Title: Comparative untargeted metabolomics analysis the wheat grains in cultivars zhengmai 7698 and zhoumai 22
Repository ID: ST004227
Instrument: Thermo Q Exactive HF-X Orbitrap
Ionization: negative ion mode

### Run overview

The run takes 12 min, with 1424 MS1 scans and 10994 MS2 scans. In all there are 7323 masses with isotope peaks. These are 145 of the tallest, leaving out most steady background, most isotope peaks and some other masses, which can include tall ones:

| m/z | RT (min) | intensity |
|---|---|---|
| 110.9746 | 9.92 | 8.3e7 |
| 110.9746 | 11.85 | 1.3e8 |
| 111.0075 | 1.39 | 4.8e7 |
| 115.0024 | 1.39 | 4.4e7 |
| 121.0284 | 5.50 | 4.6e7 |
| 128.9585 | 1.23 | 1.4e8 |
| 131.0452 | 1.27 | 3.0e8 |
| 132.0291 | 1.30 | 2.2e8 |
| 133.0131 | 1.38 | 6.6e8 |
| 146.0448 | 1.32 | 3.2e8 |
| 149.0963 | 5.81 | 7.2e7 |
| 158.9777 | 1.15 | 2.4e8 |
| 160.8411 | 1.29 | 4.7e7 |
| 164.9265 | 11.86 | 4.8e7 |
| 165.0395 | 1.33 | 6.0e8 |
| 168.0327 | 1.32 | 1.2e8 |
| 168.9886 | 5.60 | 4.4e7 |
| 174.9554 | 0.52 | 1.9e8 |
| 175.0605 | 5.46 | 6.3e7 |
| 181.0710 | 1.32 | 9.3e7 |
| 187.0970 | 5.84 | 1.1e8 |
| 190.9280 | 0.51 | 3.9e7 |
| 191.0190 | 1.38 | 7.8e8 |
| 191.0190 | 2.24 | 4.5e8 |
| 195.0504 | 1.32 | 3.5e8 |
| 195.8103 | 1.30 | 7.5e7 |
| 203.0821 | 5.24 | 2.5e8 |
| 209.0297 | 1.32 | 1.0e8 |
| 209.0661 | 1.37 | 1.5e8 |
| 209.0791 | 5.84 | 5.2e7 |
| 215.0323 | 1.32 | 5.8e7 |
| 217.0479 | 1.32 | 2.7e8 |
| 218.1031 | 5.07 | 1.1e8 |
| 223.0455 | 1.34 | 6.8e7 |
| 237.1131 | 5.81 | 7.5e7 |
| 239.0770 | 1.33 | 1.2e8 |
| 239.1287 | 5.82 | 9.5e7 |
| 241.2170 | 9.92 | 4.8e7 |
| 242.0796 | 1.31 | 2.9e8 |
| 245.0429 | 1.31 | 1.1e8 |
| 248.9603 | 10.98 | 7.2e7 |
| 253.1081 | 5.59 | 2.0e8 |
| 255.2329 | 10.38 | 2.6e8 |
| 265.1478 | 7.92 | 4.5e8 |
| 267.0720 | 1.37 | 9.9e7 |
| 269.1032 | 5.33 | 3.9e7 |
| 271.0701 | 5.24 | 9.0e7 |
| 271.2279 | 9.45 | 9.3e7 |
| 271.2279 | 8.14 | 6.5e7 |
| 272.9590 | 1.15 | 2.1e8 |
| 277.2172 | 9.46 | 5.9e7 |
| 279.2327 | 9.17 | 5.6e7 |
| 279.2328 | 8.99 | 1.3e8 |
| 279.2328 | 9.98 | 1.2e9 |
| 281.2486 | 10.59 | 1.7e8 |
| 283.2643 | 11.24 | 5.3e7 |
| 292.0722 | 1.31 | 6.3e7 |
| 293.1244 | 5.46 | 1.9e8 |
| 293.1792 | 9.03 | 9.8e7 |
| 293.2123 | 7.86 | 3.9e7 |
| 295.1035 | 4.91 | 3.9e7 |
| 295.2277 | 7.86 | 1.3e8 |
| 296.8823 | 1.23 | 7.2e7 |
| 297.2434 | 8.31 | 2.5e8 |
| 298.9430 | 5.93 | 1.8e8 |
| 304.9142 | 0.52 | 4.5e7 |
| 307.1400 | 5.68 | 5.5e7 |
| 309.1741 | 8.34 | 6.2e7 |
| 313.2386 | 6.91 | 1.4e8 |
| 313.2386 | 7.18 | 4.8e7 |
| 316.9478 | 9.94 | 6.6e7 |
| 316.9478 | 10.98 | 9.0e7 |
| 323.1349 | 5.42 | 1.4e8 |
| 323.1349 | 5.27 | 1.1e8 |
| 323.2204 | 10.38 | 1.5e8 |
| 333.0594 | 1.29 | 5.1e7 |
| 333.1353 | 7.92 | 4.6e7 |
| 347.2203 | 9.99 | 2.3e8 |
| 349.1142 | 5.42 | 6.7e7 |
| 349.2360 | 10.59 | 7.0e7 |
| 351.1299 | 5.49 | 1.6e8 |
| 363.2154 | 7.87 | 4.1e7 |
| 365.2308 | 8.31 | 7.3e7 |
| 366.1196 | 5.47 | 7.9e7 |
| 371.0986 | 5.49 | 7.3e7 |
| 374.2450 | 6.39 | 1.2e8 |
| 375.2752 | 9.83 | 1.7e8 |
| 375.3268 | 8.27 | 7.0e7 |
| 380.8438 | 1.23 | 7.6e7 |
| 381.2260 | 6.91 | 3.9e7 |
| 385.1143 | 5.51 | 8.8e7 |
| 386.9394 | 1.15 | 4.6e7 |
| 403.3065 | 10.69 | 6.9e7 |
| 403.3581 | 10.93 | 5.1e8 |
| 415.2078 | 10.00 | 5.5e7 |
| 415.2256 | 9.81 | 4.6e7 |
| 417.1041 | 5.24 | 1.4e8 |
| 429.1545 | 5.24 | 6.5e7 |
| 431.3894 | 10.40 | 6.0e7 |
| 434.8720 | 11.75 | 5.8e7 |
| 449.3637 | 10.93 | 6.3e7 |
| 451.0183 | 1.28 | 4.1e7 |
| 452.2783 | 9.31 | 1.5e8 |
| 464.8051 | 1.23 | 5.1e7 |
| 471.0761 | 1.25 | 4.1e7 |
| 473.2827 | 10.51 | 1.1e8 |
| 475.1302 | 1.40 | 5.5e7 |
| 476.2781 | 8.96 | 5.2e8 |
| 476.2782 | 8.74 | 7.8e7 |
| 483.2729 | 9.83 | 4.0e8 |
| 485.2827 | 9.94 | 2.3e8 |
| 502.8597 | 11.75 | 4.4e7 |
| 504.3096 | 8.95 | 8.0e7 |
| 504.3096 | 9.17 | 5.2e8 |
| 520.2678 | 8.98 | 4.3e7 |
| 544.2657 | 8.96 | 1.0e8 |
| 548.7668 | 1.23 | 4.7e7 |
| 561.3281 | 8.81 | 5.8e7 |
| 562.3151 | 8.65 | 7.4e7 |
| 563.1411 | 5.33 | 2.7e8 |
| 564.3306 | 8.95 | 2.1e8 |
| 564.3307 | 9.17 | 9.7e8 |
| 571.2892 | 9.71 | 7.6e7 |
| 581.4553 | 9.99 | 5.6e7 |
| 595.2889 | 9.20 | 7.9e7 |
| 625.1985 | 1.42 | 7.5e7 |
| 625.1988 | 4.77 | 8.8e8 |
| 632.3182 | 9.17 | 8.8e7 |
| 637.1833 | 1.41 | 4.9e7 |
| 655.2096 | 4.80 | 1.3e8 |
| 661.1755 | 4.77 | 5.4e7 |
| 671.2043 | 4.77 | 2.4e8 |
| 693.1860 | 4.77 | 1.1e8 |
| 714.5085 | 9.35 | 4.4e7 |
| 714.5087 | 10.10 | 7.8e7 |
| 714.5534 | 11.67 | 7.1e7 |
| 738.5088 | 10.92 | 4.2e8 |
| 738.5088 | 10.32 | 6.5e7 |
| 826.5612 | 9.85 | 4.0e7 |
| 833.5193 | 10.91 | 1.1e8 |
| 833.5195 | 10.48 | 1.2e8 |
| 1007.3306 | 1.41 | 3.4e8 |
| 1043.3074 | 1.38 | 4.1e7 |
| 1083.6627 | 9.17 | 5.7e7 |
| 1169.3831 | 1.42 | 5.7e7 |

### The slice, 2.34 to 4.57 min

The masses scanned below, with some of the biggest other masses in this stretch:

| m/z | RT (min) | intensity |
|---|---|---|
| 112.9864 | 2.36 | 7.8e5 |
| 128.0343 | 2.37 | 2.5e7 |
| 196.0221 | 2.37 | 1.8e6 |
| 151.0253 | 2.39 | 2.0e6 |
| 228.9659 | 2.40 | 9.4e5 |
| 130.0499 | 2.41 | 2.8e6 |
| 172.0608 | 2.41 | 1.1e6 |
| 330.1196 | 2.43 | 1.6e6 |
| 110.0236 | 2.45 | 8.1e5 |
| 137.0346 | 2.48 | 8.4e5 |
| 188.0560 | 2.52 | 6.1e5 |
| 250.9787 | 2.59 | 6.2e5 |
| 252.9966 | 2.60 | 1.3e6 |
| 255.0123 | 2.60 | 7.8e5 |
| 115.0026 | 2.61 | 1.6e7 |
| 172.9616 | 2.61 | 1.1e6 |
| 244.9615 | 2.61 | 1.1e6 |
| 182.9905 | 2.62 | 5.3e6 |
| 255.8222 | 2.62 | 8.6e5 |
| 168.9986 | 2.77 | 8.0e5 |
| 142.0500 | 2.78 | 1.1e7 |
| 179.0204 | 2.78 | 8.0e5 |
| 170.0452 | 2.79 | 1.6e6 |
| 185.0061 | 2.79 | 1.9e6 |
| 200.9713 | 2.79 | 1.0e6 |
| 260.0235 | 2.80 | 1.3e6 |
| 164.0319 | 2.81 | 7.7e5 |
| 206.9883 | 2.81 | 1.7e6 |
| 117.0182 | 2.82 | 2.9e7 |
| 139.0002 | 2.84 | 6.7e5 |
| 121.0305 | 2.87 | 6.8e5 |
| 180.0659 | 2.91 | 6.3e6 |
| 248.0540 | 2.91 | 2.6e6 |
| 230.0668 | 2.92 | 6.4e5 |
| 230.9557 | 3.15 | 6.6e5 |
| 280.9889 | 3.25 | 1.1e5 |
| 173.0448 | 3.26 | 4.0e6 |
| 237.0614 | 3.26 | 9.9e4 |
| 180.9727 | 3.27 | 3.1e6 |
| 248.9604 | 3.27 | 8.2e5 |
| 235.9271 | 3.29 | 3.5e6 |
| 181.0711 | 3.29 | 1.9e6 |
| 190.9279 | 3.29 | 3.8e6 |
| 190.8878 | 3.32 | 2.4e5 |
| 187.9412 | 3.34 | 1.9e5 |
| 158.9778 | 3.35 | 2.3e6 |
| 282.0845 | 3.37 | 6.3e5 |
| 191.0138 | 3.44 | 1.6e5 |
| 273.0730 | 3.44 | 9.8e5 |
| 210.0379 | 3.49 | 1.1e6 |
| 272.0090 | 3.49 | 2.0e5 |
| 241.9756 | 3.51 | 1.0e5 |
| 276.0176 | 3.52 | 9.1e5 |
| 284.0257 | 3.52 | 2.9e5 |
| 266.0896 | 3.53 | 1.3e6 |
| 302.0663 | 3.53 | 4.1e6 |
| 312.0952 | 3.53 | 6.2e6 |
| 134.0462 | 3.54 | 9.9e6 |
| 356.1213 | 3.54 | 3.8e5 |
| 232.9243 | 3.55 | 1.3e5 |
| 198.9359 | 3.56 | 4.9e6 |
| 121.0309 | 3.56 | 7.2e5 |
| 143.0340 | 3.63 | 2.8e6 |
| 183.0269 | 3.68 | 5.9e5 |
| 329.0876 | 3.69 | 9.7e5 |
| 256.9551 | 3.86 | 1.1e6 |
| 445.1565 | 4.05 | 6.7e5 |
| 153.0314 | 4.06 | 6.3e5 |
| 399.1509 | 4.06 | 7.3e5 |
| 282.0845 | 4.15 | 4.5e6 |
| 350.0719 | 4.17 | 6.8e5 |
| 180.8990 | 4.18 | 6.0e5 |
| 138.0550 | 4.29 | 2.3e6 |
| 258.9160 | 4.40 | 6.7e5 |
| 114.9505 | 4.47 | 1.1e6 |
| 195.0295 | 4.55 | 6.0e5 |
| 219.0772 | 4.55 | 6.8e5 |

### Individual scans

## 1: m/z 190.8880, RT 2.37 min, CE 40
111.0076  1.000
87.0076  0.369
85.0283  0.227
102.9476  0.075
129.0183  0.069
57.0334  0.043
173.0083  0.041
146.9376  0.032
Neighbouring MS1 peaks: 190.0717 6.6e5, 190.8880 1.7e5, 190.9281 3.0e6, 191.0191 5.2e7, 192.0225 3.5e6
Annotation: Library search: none. Formula: undetermined. The spectrum may be mixed.

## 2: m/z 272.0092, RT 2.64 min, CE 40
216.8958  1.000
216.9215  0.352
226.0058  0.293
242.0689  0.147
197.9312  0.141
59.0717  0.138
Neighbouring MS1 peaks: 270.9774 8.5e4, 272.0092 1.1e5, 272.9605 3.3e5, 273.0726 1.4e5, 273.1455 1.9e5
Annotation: Likely inorganic or metal-containing ion.

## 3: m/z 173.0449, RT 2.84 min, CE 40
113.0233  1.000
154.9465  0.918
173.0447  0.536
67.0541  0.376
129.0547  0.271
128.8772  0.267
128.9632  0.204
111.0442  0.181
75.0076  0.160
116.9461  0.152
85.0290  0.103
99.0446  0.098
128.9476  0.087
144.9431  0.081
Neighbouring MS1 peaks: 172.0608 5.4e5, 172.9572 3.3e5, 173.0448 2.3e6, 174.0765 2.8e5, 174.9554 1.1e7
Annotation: Best ion formula, uncertain: C7H9O5-.
Annotated peaks: m/z 173.0447 C7H9O5- precursor; m/z 129.0547 C6H9O3- (loss of CO2); m/z 113.0233 C5H5O3- (loss of C2H4O2); m/z 111.0442 C6H7O2- (loss of CH2O3); m/z 99.0446 C5H7O2- (loss of C2H2O3); m/z 85.0290 C4H5O2- (loss of C3H4O3); m/z 75.0076 C2H3O3- (loss of C5H6O2); m/z 67.0541 C5H7-

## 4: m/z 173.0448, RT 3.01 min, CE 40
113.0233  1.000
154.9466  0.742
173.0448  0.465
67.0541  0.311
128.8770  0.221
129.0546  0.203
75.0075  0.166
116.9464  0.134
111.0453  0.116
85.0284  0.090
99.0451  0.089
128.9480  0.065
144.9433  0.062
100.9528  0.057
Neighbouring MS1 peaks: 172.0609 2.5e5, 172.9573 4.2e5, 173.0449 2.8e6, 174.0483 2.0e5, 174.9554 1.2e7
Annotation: Best ion formula, uncertain: C7H9O5-.
Annotated peaks: m/z 173.0448 C7H9O5- precursor; m/z 129.0546 C6H9O3- (loss of CO2); m/z 113.0233 C5H5O3- (loss of C2H4O2); m/z 111.0453 C6H7O2- (loss of CH2O3); m/z 99.0451 C5H7O2- (loss of C2H2O3); m/z 85.0284 C4H5O2- (loss of C3H4O3); m/z 75.0075 C2H3O3- (loss of C5H6O2); m/z 67.0541 C5H7-

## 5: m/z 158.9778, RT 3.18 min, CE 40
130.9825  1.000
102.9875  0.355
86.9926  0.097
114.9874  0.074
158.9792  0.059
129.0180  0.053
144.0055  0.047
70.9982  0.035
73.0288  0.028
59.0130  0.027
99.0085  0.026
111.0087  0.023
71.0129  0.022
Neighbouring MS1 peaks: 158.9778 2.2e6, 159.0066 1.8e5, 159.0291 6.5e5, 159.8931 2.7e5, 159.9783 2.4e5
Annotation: Reads as magnesium adduct ion (MgC3H3O6-).

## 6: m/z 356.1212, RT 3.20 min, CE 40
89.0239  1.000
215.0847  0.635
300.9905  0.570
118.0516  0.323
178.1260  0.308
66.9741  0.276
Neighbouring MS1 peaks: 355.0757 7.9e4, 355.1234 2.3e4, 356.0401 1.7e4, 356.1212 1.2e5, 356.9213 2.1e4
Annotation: Best ion formula, uncertain: C13H18N5O7-.
Annotated peaks: m/z 89.0239 C3H5O3-

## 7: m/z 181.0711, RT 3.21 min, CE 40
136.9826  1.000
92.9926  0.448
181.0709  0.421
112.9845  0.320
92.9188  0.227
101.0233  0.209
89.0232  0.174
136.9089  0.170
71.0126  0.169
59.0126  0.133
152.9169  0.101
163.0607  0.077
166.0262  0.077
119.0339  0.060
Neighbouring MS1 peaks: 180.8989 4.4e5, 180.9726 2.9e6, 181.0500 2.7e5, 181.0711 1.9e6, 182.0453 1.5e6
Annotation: Ion formula C6H13O6-; adduct and structure open. Much of the strong signal is not assigned to this ion. The spectrum may be mixed.

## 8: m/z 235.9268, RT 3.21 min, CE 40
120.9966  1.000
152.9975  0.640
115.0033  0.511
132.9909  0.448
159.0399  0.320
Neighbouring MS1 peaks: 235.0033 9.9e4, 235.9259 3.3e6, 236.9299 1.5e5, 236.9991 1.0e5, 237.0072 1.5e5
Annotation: Likely inorganic or metal-containing ion. A better scan would help confirm this.

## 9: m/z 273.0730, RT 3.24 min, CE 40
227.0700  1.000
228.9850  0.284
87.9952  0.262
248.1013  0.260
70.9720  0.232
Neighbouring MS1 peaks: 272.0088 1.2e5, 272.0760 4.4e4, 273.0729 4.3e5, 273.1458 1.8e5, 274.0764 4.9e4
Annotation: Best ion formula, uncertain: C10H13N2O7-. A better scan would help confirm this.

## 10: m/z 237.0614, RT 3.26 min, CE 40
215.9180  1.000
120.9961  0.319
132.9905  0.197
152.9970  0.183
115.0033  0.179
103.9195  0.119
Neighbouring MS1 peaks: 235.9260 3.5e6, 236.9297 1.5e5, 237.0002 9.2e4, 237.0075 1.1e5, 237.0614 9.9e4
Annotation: Best ion formula, uncertain: C8H13O8-. A better scan would help confirm this. Much of the strong signal is not assigned to this ion. The spectrum may be mixed.

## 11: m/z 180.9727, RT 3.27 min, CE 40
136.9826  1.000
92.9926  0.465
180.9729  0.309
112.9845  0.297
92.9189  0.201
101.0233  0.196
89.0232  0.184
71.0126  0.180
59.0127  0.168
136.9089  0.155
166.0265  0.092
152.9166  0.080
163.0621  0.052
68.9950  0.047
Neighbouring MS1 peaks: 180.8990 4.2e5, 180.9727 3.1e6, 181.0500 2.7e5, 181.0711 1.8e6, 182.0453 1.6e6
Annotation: Likely inorganic or metal-containing ion.

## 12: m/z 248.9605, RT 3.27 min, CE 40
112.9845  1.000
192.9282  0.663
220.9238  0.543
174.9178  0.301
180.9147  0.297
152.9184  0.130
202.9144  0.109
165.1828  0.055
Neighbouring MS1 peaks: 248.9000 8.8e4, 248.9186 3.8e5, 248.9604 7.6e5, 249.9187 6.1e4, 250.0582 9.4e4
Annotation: Likely inorganic or metal-containing ion. The spectrum may be mixed.

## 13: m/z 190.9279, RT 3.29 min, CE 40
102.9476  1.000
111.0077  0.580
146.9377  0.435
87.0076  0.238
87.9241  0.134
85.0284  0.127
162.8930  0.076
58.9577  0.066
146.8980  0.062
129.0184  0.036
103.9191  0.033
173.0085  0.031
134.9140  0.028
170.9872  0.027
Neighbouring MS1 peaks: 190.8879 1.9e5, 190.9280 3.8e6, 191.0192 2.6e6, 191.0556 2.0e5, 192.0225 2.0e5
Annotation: Likely inorganic or metal-containing ion.

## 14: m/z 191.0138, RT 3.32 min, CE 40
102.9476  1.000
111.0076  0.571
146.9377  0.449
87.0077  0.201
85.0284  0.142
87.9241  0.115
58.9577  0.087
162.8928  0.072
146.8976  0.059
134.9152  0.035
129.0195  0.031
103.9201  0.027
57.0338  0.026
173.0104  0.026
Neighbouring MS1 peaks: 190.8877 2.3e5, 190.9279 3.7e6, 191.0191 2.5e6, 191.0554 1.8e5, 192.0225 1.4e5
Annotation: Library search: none. Formula: undetermined. The spectrum may be mixed.

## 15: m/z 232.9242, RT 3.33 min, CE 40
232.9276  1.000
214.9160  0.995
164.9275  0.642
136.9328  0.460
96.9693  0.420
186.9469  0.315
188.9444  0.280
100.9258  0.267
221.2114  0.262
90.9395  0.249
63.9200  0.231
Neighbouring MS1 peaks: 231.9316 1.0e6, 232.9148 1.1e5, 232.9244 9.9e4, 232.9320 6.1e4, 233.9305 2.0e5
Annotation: Likely inorganic or metal-containing ion. The spectrum may be mixed.

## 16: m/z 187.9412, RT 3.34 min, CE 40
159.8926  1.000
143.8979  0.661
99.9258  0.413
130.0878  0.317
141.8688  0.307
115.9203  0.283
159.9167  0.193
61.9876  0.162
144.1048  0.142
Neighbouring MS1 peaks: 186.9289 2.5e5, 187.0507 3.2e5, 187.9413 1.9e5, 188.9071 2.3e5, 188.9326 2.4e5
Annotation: Likely inorganic or metal-containing ion. The spectrum may be mixed.

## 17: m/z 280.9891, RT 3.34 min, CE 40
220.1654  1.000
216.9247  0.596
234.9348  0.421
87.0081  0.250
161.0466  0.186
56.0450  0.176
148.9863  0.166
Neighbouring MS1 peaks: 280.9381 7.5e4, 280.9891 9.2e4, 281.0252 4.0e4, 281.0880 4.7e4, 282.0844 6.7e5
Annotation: Likely inorganic or metal-containing ion. A better scan would help confirm this. The spectrum may be mixed.

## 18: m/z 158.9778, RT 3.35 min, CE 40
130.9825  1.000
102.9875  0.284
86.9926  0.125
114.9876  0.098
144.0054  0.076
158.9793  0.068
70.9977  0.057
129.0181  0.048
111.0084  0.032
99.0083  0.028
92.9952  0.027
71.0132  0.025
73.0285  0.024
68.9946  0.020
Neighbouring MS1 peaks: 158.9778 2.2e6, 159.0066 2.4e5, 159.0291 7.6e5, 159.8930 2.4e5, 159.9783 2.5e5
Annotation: Reads as magnesium adduct ion (MgC3H3O6-).

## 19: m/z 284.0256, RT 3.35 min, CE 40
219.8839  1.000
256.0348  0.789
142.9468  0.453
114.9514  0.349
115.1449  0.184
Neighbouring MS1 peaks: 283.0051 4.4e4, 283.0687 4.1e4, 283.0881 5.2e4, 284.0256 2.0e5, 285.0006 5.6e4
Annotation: Likely inorganic or metal-containing ion.

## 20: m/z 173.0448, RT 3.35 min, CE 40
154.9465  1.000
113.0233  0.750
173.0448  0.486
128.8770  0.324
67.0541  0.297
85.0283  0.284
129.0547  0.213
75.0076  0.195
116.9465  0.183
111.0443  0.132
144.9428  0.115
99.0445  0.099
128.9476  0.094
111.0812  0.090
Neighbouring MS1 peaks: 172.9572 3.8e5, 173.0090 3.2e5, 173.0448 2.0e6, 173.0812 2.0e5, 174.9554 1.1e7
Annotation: Best ion formula, uncertain: C7H9O5-.
Annotated peaks: m/z 173.0448 C7H9O5- precursor; m/z 129.0547 C6H9O3- (loss of CO2); m/z 113.0233 C5H5O3- (loss of C2H4O2); m/z 111.0443 C6H7O2- (loss of CH2O3); m/z 99.0445 C5H7O2- (loss of C2H2O3); m/z 85.0283 C4H5O2- (loss of C3H4O3); m/z 75.0076 C2H3O3- (loss of C5H6O2); m/z 67.0541 C5H7-

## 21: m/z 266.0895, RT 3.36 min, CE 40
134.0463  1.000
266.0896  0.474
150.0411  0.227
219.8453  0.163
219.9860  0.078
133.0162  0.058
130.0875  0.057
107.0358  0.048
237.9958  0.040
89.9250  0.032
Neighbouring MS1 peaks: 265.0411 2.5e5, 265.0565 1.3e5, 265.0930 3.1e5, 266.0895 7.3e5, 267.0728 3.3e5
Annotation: [M-H]- of C10H13N5O4; probably Adenosine, Nc1ncnc2c1ncn2C1OC(CO)C(O)C1O or a near isomer. Class: Purine nucleosides.
Structure candidates for C10H13N5O4 [M-H]-, most likely first: Adenosine, Nc1ncnc2c1ncn2C1OC(CO)C(O)C1O 25%; Nc1nncc2c1ncn2C1OC(CO)C(O)C1O 3%; something else 72%
Annotated peaks: m/z 266.0896 C10H12N5O4- precursor; m/z 150.0411 C5H4N5O-; m/z 134.0463 C5H4N5-; m/z 107.0358 C4H3N4-

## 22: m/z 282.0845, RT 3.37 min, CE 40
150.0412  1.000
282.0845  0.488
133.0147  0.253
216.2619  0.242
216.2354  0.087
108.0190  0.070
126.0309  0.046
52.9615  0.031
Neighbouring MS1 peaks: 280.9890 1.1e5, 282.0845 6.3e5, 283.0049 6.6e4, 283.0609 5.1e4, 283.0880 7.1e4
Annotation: [M-H]- of C10H13N5O5; a weak lead is Guanosine, Nc1nc2c(ncn2C2OC(CO)C(O)C2O)c(=O)[nH]1 or something close to it.
Structure candidates for C10H13N5O5 [M-H]-, most likely first: Guanosine, Nc1nc2c(ncn2C2OC(CO)C(O)C2O)c(=O)[nH]1 19%; Nc1nc2c(ncn2CC2OC(O)C(O)C2O)c(=O)[nH]1 4%; Crotonoside, Nc1nc(O)nc2c1ncn2C1OC(CO)C(O)C1O 4%; something else 73%
Annotated peaks: m/z 282.0845 C10H12N5O5- precursor; m/z 150.0412 C5H4N5O-; m/z 126.0309 C4H4N3O2-; m/z 108.0190 C4H2N3O-

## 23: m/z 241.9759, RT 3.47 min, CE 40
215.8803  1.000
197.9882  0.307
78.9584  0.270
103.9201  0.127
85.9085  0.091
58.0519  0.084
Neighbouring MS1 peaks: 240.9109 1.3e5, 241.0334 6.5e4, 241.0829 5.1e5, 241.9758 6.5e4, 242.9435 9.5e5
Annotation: Likely inorganic or metal-containing ion. The spectrum may be mixed.

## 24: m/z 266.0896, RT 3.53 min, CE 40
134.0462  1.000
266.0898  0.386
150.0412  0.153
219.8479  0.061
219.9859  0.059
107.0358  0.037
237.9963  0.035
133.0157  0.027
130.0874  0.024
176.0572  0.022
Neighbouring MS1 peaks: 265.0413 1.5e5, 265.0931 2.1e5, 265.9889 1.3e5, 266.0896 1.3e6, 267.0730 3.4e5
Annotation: Ion formula C10H12N5O4-; adduct and structure open. Class: Purine nucleosides.
Annotated peaks: m/z 266.0898 C10H12N5O4- precursor; m/z 150.0412 C5H4N5O-; m/z 134.0462 C5H4N5-

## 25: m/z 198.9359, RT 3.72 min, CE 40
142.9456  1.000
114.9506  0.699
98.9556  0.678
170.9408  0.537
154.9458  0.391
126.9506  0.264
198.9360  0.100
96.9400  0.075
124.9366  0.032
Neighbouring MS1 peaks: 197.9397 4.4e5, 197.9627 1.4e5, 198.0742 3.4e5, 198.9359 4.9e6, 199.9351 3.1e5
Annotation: Likely inorganic or metal-containing ion.

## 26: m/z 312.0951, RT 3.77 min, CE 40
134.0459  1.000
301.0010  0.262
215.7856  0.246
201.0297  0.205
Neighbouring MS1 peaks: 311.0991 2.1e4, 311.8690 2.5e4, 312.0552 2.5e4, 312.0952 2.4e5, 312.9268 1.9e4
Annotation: This mass peaks at the same time as that of scan 21, and the two masses fit one molecule, C10H13N5O4, as [M-H]- there and [M+HCOO]- here. The ion is then C11H14N5O6-.
Annotated peaks: m/z 134.0459 C5H4N5-

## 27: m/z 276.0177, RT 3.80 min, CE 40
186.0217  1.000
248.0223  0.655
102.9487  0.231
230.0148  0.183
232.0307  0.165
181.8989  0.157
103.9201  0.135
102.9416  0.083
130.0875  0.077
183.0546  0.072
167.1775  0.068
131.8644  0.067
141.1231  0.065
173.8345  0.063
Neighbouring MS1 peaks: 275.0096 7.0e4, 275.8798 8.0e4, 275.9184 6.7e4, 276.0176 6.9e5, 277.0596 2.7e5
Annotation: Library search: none. Formula candidates: C9H10NO7S- 0.50. If C9H10NO7S-: assigned product ions: 248.0223 C8H10NO6S-, 186.0217 C7H8NO3S-.

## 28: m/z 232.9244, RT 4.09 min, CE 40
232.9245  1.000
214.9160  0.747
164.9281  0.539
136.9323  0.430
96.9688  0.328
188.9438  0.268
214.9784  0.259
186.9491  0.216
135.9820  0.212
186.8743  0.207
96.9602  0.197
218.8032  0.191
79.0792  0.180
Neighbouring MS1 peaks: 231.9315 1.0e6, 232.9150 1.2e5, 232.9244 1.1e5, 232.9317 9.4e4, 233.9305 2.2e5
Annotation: Likely inorganic or metal-containing ion. The spectrum may be mixed.

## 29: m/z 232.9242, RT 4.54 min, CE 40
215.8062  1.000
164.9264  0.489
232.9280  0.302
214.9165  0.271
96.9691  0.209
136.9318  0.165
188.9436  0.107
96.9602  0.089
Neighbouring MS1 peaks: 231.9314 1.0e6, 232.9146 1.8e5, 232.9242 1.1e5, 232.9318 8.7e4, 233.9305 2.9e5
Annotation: Likely inorganic or metal-containing ion. The spectrum may be mixed.

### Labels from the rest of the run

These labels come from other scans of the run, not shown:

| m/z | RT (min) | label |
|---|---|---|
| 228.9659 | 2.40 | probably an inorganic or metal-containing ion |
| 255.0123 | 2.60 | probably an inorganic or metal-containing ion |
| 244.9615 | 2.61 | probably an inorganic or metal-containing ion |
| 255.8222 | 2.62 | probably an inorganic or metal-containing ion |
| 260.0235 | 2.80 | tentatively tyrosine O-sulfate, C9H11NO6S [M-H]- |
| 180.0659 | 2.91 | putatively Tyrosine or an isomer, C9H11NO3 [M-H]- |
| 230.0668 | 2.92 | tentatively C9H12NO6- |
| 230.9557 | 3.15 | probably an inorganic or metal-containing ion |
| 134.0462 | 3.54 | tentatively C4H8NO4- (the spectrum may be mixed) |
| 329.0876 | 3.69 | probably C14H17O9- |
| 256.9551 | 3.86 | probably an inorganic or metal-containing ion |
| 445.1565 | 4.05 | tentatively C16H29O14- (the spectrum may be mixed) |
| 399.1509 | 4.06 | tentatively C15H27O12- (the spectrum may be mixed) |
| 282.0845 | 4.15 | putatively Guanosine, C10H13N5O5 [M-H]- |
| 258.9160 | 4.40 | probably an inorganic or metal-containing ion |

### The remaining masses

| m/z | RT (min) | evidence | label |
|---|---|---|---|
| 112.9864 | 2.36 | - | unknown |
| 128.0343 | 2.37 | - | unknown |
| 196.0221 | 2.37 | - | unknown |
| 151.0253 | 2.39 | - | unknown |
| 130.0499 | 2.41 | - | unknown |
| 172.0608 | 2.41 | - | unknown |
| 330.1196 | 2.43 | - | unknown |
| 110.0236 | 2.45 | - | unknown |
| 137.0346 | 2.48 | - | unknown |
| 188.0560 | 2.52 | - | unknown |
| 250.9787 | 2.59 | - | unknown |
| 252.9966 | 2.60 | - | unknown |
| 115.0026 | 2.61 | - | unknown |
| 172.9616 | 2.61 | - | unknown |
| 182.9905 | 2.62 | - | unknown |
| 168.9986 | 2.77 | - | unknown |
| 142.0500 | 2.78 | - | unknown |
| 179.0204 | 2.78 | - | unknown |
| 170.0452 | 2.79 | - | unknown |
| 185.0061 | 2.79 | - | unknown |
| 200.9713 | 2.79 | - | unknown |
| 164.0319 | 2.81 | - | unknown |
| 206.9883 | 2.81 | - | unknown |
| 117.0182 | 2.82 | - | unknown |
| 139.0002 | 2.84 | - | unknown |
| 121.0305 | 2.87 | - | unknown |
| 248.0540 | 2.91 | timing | probably [M-H+HCOONa]- of the molecule that gives 180.0659 (putatively Tyrosine or an isomer) |
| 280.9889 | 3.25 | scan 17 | probably an inorganic or metal-containing ion |
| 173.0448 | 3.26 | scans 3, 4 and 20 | tentatively C7H9O5- |
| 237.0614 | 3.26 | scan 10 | tentatively C8H13O8- (the spectrum may be mixed) |
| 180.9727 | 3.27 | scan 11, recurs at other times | probably an inorganic or metal-containing ion (perhaps background, or a peak's tail) |
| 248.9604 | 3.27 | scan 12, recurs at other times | probably an inorganic or metal-containing ion (perhaps background, or a peak's tail) |
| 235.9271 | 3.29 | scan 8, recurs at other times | probably an inorganic or metal-containing ion (perhaps background, or a peak's tail) |
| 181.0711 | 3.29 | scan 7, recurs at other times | probably C6H13O6- (the spectrum may be mixed) (perhaps background, or a peak's tail) |
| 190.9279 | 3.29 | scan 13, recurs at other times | probably an inorganic or metal-containing ion (perhaps background, or a peak's tail) |
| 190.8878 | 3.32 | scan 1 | unknown |
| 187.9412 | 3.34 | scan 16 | probably an inorganic or metal-containing ion |
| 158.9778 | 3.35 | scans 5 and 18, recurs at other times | probably a magnesium adduct ion (perhaps background, or a peak's tail) |
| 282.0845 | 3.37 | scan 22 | tentatively Guanosine or an isomer, C10H13N5O5 [M-H]- |
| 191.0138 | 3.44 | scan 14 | unknown |
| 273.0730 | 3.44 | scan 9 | tentatively C10H13N2O7- |
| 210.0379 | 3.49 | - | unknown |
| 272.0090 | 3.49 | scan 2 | probably an inorganic or metal-containing ion |
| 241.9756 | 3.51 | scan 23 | probably an inorganic or metal-containing ion |
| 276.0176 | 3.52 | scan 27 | unknown |
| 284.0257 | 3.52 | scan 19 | probably an inorganic or metal-containing ion |
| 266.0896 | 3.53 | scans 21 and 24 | likely Adenosine or an isomer, C10H13N5O4 [M-H]- |
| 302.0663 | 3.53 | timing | probably [M+Cl]- of the molecule that gives 266.0896 (likely Adenosine or an isomer) |
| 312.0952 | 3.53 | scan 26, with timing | probably [M+HCOO]- of the molecule that gives 266.0896 (likely Adenosine or an isomer) |
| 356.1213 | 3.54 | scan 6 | tentatively C13H18N5O7- |
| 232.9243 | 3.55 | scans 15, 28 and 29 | probably an inorganic or metal-containing ion |
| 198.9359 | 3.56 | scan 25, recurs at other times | probably an inorganic or metal-containing ion (perhaps background, or a peak's tail) |
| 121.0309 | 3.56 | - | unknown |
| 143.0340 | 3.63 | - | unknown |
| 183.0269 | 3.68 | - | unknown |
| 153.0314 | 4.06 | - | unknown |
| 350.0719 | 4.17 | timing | probably [M-H+HCOONa]- of the molecule that gives 282.0845 (putatively Guanosine) |
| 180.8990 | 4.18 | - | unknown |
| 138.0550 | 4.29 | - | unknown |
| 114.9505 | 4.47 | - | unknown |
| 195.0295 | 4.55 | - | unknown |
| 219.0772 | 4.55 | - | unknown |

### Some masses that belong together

- At 2.91 min, 2 masses probably come from one molecule, putatively Tyrosine or an isomer (C9H11NO3): 180.0659 [M-H]- and 248.0540 [M-H+HCOONa]-.
- At 3.53 min, 3 masses probably come from one molecule, likely Adenosine or an isomer (C10H13N5O4): 266.0896 [M-H]-, 312.0952 [M+HCOO]- and 302.0663 [M+Cl]-.
- At 4.15 min, 2 masses probably come from one molecule, putatively Guanosine (C10H13N5O5): 282.0845 [M-H]- and 350.0719 [M-H+HCOONa]-.